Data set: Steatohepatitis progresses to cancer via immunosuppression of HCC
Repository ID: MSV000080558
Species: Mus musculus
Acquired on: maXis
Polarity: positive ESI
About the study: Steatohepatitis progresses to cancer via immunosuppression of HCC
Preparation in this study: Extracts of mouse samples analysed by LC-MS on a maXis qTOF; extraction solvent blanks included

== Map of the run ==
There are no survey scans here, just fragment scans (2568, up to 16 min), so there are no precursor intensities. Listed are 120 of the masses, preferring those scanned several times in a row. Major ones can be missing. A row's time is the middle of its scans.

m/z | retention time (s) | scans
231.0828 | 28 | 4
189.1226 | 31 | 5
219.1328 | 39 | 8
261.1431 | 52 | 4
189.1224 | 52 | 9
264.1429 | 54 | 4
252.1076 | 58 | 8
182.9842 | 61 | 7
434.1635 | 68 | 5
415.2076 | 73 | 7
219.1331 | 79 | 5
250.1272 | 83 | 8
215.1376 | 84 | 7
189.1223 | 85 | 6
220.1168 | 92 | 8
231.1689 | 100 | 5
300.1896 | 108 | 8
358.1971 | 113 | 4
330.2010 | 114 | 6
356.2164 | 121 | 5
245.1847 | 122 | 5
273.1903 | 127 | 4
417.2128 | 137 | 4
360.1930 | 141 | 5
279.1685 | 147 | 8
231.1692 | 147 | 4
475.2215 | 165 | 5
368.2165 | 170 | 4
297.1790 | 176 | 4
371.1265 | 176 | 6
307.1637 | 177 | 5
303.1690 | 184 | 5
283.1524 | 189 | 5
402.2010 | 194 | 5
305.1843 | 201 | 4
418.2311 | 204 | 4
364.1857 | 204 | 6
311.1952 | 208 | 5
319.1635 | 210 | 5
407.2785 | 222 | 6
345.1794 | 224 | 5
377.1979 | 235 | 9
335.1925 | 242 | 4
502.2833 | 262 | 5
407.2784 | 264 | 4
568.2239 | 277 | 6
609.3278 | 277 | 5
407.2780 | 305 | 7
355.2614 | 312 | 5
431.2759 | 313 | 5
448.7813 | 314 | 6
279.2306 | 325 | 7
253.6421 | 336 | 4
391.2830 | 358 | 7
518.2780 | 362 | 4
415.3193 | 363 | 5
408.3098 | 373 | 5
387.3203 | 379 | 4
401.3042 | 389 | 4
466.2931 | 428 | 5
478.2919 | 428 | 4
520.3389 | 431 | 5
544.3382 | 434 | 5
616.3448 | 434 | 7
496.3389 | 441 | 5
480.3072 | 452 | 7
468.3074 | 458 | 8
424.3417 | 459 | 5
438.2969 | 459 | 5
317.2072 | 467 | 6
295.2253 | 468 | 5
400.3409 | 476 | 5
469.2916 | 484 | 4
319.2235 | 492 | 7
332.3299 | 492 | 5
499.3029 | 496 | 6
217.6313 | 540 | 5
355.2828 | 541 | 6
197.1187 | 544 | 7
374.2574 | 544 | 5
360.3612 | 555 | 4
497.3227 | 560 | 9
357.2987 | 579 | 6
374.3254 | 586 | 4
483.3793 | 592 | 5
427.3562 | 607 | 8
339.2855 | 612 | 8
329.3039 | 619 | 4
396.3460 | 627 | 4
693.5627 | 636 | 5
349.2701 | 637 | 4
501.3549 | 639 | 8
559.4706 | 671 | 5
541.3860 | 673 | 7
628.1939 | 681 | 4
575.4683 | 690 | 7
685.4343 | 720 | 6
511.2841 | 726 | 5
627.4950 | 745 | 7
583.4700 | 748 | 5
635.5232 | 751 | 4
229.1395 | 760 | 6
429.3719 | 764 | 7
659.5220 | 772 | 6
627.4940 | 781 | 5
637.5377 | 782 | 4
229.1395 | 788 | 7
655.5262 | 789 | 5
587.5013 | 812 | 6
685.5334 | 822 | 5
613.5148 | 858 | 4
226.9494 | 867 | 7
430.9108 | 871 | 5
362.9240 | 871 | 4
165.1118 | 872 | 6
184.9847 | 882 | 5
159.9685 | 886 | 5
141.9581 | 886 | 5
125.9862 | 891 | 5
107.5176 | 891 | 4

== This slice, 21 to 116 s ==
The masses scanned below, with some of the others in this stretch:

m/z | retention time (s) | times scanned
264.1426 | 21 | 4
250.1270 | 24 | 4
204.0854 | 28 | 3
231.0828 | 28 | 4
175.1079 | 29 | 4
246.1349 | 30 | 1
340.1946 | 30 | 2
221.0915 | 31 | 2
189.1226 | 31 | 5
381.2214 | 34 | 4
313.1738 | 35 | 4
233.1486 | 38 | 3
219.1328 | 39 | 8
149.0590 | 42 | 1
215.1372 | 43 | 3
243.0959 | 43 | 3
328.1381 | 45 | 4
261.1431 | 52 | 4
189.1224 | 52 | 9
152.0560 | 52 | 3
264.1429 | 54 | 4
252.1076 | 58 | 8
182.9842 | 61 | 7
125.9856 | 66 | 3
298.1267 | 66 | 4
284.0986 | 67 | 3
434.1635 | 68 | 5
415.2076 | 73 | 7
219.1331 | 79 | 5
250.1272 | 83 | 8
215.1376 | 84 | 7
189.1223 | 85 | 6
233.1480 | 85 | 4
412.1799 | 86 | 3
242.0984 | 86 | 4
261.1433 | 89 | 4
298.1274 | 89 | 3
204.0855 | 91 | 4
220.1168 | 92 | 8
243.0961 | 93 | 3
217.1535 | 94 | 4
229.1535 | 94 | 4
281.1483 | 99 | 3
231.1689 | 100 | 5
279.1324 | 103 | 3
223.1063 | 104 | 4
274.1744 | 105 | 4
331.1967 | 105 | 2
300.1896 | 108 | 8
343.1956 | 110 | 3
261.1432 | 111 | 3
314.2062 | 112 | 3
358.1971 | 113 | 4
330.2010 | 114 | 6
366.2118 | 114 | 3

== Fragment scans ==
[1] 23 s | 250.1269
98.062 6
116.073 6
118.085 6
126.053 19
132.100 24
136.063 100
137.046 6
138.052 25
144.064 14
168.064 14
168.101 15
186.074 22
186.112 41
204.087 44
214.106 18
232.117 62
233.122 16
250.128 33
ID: Tentative composition C10H20NO6+. A better scan would help confirm this. (p = 0.76).
Peak formulas, by exact mass: 118.085 C5H12NO2+ | 144.064 C6H10NO3+ | 168.101 C9H14NO2+ | 186.074 C8H12NO4+ | 186.112 C9H16NO3+ loss of CH2O2 + H2O | 204.087 C8H14NO5+ loss of C2H6O | 214.106 C10H16NO4+ loss of 2 H2O | 232.117 C10H18NO5+ loss of H2O | 250.128 C10H20NO6+ (precursor)

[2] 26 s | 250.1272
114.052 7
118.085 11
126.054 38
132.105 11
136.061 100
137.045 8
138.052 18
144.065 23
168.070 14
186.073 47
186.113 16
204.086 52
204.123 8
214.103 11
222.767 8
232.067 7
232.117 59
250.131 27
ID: Ion C10H20NO6+, likely [M+H]+ of C10H19NO6; structure open. (p = 0.85). Likely class: Organooxygen compounds.
Candidates for C10H19NO6 [M+H]+, with the chance of each: CCOC1OC(CO)C(O)C(O)C1NC(C)=O (0.49) | CCOC1C(O)C(CO)OC(O)C1NC(C)=O (in silico) (0.03) | not listed (0.48)
Peak formulas, by exact mass: 118.085 C5H12NO2+ | 126.054 C6H8NO2+ | 144.065 C6H10NO3+ | 186.113 C9H16NO3+ loss of CH2O2 + H2O | 204.086 C8H14NO5+ loss of C2H6O | 204.123 C9H18NO4+ loss of CH2O2 | 232.117 C10H18NO5+ loss of H2O | 250.131 C10H20NO6+ (precursor)

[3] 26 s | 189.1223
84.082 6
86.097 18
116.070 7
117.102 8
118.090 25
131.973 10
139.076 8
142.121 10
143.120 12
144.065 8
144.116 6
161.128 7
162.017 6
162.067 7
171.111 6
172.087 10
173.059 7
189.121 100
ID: Losses from the precursor: H2O to 171.111, CO to 161.128, C2H7N to 144.065. Low-mass fragments fit 144.065 C6H10NO3+, 117.102 C5H13N2O+, 116.070 C5H10NO2+, 86.097 C5H12N+. Often a marker: 86.097 (leucine or isoleucine immonium); isomers are possible.

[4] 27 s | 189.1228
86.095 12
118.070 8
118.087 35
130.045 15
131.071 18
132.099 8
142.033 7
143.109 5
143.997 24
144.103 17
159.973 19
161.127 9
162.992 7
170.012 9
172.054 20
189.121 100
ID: Losses from the precursor: CH3NO to 144.103. Low-mass fragments fit 144.103 C7H14NO2+.

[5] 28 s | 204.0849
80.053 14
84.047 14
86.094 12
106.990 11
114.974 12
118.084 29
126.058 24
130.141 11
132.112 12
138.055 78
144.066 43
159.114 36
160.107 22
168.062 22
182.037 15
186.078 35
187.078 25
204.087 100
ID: Composition C8H14NO5+; not identified further.

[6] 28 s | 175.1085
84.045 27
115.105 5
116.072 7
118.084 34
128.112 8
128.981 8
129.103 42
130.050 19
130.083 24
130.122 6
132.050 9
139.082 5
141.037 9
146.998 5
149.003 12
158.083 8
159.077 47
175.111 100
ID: Losses from the precursor: NH3 to 158.083, C2H7N to 130.050, CH2O2 to 129.103, C3H9NO2 to 84.045. Low-mass fragments fit 130.050 C5H8NO3+, 84.045 C4H6NO+. Often a marker: 84.045 (glutamate or glutamine fragment); isomers are possible.

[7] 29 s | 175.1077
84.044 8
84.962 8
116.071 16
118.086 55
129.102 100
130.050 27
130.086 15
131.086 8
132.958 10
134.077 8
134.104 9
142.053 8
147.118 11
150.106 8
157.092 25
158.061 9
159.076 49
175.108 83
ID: Ion C7H15N2O3+, likely [M+H]+ of C7H14N2O3; structure open. A better scan would help confirm this. (p = 0.85).
Candidates for C7H14N2O3 [M+H]+, with the chance of each: Theanine, CCNC(=O)CCC(N)C(=O)O (0.08) | Gly-Val, CC(C)C(NC(=O)CN)C(=O)O (0.06) | 2-[(1-amino-1-oxobutan-2-yl)amino]propanoic acid, CCC(NC(C)C(=O)O)C(N)=O (0.03) | not listed (0.83)
Peak formulas, by exact mass: 84.044 C4H6NO+ loss of C3H9NO2 | 116.071 C5H10NO2+ loss of C2H5NO | 118.086 C5H12NO2+ loss of C2H3NO | 129.102 C6H13N2O+ loss of CH2O2 | 130.050 C5H8NO3+ loss of C2H7N | 130.086 C6H12NO2+ loss of CH3NO | 159.076 C6H11N2O3+ loss of CH4 | 175.108 C7H15N2O3+ (precursor)

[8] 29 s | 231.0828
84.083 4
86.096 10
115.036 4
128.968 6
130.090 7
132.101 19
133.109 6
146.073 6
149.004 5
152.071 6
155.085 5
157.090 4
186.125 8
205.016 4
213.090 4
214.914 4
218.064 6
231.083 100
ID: Low-mass fragments fit 155.085 C12H11+.

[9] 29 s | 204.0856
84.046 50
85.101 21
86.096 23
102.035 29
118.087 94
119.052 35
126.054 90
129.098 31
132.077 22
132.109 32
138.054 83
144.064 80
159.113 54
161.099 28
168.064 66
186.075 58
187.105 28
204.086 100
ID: Composition C8H14NO5+; not identified further.

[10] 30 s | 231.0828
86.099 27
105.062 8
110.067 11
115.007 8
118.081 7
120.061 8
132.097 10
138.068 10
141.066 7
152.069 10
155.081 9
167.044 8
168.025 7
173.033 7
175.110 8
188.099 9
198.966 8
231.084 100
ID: Tentative composition C8H16NaO6+. This ion alone may not settle the call.

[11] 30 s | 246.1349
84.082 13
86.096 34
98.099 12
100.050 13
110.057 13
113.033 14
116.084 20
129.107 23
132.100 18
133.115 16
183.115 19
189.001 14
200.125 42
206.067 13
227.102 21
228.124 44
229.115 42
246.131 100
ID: Losses from the precursor: H2O to 228.124, C6H10O5 to 84.082. Low-mass fragments fit 100.050 C3H6N3O+, 86.096 C5H12N+. Often a marker: 86.096 (leucine or isoleucine immonium); isomers are possible.

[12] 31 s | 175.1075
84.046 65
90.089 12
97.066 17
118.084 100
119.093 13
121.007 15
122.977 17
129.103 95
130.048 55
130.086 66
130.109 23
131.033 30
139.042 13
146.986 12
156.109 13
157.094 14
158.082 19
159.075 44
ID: Losses from the precursor: CH3NO to 130.086, CH2O2 to 129.103. Low-mass fragments fit 129.103 C6H13N2O+.

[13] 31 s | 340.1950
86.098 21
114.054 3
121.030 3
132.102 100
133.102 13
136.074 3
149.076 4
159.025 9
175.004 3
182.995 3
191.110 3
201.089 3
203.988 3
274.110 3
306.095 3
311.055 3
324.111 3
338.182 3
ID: Candidate ion formulas, none certain: C14H30NO8+ 0.11.

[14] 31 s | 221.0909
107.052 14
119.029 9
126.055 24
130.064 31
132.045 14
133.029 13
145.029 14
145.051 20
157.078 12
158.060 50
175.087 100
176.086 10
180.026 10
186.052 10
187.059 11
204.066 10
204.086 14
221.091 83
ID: Ion C11H13N2O3+, likely [M+H]+ of C11H12N2O3; structure open.

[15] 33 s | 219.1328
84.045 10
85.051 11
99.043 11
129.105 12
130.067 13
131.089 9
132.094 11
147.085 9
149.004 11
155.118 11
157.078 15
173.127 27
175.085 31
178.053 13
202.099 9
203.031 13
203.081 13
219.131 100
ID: Tentative composition C9H19N2O4+.

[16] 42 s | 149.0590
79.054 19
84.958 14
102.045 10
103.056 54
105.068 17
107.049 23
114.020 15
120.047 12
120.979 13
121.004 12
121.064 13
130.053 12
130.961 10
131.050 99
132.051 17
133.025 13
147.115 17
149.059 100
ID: Ion C9H9O2+, likely [M+H]+ of C9H8O2; structure open.

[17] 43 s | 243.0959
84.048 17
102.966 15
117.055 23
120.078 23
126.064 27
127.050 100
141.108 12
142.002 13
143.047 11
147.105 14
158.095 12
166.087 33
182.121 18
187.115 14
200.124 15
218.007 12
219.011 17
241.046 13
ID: Tentative composition C10H15N2O5+.

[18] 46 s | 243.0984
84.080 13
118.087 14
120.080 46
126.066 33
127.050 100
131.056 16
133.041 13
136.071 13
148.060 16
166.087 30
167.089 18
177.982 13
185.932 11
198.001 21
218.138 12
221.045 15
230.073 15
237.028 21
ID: Low-mass fragments fit 120.080 C8H10N+, 118.087 C5H12NO2+, 84.080 C5H10N+. Often a marker: 120.080 (phenylalanine immonium); isomers are possible.

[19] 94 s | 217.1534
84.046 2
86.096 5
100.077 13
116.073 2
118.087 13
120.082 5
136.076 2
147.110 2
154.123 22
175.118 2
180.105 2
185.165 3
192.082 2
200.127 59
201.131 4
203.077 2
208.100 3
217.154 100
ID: Ion C10H21N2O3+, likely [M+H]+ of C10H20N2O3; structure open. (p = 0.98). Likely class: Carboxylic acids and derivatives.
Candidates for C10H20N2O3 [M+H]+, with the chance of each: 2-(5-aminopentanoylamino)-3-methylbutanoic acid, CC(C)C(NC(=O)CCCCN)C(=O)O (0.34) | not listed (0.66)
Peak formulas, by exact mass: 86.096 C5H12N+ | 100.077 C5H10NO+ | 118.087 C5H12NO2+ loss of C5H9NO | 154.123 C9H16NO+ loss of CH5NO2 | 200.127 C10H18NO3+ loss of NH3 | 217.154 C10H21N2O3+ (precursor)

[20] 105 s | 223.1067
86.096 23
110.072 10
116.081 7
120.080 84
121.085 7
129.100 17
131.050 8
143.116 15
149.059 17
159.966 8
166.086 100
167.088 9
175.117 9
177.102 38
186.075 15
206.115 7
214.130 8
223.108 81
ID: Glycyl-phenylalanine, NCC(=O)NC(Cc1ccccc1)C(=O)O or a close isomer (C11H14N2O3, [M+H]+). (p = 0.92). Likely class: Carboxylic acids and derivatives.
Peak formulas, by exact mass: 86.096 C5H12N+ | 120.080 C8H10N+ | 149.059 C9H9O2+ loss of C2H6N2O | 166.086 C9H12NO2+ loss of C2H3NO | 177.102 C10H13N2O+ loss of CH2O2 | 223.108 C11H15N2O3+ (precursor)

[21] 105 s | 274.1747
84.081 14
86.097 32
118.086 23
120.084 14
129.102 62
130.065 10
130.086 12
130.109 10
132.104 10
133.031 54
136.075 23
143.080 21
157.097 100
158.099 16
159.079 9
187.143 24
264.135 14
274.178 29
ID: Ion C12H24N3O4+, likely [M+H]+ of C12H23N3O4; structure open. (p = 0.93).
Peak formulas, by exact mass: 84.081 C5H10N+ | 86.097 C5H12N+ | 118.086 C5H12NO2+ | 129.102 C6H13N2O+ | 130.065 C9H8N+ | 130.086 C6H12NO2+ | 136.075 C8H10NO+ | 143.080 C6H11N2O2+ | 157.097 C7H13N2O2+ | 187.143 C9H19N2O2+ loss of C3H5NO2 | 274.178 C12H24N3O4+ (precursor)

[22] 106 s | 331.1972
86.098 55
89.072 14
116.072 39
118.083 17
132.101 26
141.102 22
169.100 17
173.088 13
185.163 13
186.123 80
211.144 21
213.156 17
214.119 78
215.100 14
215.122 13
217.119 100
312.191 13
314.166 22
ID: Ion C14H27N4O5+, likely [M+H]+ of C14H26N4O5; structure open. (p = 0.94).
Peak formulas, by exact mass: 132.101 C6H14NO2+ | 141.102 C7H13N2O+ | 185.163 C10H21N2O+ | 186.123 C8H16N3O2+ | 211.144 C11H19N2O2+ | 214.119 C9H16N3O3+ | 217.119 C9H17N2O4+

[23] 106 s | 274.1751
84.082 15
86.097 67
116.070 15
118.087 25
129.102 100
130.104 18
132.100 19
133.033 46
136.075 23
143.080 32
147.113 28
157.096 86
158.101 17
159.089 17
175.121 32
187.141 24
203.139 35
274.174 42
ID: Ion C12H24N3O4+, likely [M+H]+ of C12H23N3O4; structure open. (p = 0.95).
Peak formulas, by exact mass: 84.082 C5H10N+ | 86.097 C5H12N+ | 116.070 C5H10NO2+ | 118.087 C5H12NO2+ | 129.102 C6H13N2O+ | 132.100 C6H14NO2+ | 136.075 C8H10NO+ | 147.113 C6H15N2O2+ | 157.096 C7H13N2O2+ | 203.139 C9H19N2O3+ loss of C3H5NO | 274.174 C12H24N3O4+ (precursor)

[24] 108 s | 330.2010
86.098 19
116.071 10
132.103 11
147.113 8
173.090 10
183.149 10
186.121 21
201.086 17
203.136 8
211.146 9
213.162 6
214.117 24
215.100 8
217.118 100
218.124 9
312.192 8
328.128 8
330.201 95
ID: Ion C15H28N3O5+, likely [M+H]+ of C15H27N3O5; structure open. (p = 0.94).
Candidates for C15H27N3O5 [M+H]+, with the chance of each: Ile-Pro-Thr, CCC(C)C(N)C(=O)N1CCCC1C(=O)NC(C(=O)O)C(C)O (0.19) | Leu-Pro-Thr, CC(C)CC(N)C(=O)N1CCCC1C(=O)NC(C(=O)O)C(C)O (0.06) | Ile-Thr-Pro, CCC(C)C(N)C(=O)NC(C(=O)N1CCCC1C(=O)O)C(C)O (0.03) | not listed (0.72)
Peak formulas, by exact mass: 116.071 C5H10NO2+ | 132.103 C6H14NO2+ | 147.113 C6H15N2O2+ | 183.149 C10H19N2O+ | 201.086 C8H13N2O4+ | 214.117 C9H16N3O3+ | 217.118 C9H17N2O4+ | 312.192 C15H26N3O4+ loss of H2O | 330.201 C15H28N3O5+ (precursor)

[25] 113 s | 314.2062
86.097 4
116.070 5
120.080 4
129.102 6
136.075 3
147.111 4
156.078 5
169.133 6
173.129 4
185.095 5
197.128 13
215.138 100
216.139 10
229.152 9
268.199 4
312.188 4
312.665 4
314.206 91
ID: Ion C15H28N3O4+, likely [M+H]+ of C15H27N3O4; structure open. (p = 0.91).
Peak formulas, by exact mass: 86.097 C5H12N+ | 116.070 C5H10NO2+ | 120.080 C8H10N+ | 129.102 C6H13N2O+ | 147.111 C6H15N2O2+ | 169.133 C9H17N2O+ | 185.095 C13H13O+ | 197.128 C10H17N2O2+ | 215.138 C10H19N2O3+ loss of C5H9NO | 314.206 C15H28N3O4+ (precursor)

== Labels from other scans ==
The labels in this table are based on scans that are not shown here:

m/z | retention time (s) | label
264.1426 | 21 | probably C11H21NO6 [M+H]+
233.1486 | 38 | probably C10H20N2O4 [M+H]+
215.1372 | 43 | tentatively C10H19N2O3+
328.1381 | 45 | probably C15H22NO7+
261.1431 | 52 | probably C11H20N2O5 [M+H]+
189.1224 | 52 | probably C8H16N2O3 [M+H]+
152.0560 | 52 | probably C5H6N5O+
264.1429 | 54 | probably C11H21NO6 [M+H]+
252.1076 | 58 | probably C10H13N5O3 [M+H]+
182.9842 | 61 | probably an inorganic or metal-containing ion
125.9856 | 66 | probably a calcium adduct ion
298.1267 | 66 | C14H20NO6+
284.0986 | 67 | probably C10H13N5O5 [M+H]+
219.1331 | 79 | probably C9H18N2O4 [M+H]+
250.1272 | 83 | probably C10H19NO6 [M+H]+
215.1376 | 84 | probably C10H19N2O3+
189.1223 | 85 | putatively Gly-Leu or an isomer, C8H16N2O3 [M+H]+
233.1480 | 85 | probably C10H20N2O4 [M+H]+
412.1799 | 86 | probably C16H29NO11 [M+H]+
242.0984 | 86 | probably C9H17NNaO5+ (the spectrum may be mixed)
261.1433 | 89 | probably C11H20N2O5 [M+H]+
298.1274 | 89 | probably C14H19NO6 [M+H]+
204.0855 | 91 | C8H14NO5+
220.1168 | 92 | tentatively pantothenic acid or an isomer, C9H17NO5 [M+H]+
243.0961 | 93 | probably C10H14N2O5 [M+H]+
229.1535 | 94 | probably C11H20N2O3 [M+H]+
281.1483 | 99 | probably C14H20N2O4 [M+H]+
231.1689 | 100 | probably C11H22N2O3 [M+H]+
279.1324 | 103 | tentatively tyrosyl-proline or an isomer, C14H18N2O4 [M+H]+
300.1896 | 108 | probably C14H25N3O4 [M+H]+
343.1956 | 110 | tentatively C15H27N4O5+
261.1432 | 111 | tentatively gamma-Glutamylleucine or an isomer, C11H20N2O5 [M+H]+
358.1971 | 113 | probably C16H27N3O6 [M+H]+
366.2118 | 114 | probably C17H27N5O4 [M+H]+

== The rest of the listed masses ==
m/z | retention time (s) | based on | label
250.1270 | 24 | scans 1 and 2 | probably C10H19NO6 [M+H]+
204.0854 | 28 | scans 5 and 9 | probably C8H14NO5+
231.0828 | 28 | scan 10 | tentatively C8H16NaO6+
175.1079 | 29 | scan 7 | probably C7H14N2O3 [M+H]+
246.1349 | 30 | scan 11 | unknown
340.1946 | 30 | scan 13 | unknown
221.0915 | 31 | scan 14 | probably C11H12N2O3 [M+H]+
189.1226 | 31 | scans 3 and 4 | unknown
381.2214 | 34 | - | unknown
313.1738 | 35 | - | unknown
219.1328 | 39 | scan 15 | tentatively C9H19N2O4+
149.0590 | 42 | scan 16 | probably C9H8O2 [M+H]+
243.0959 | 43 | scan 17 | tentatively C10H15N2O5+
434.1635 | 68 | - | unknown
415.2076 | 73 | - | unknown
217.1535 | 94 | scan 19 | probably C10H20N2O3 [M+H]+
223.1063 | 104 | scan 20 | Glycyl-phenylalanine or an isomer, C11H14N2O3 [M+H]+
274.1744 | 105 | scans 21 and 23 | probably C12H23N3O4 [M+H]+
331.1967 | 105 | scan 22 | probably C14H26N4O5 [M+H]+
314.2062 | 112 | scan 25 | probably C15H27N3O4 [M+H]+
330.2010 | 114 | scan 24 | probably C15H27N3O5 [M+H]+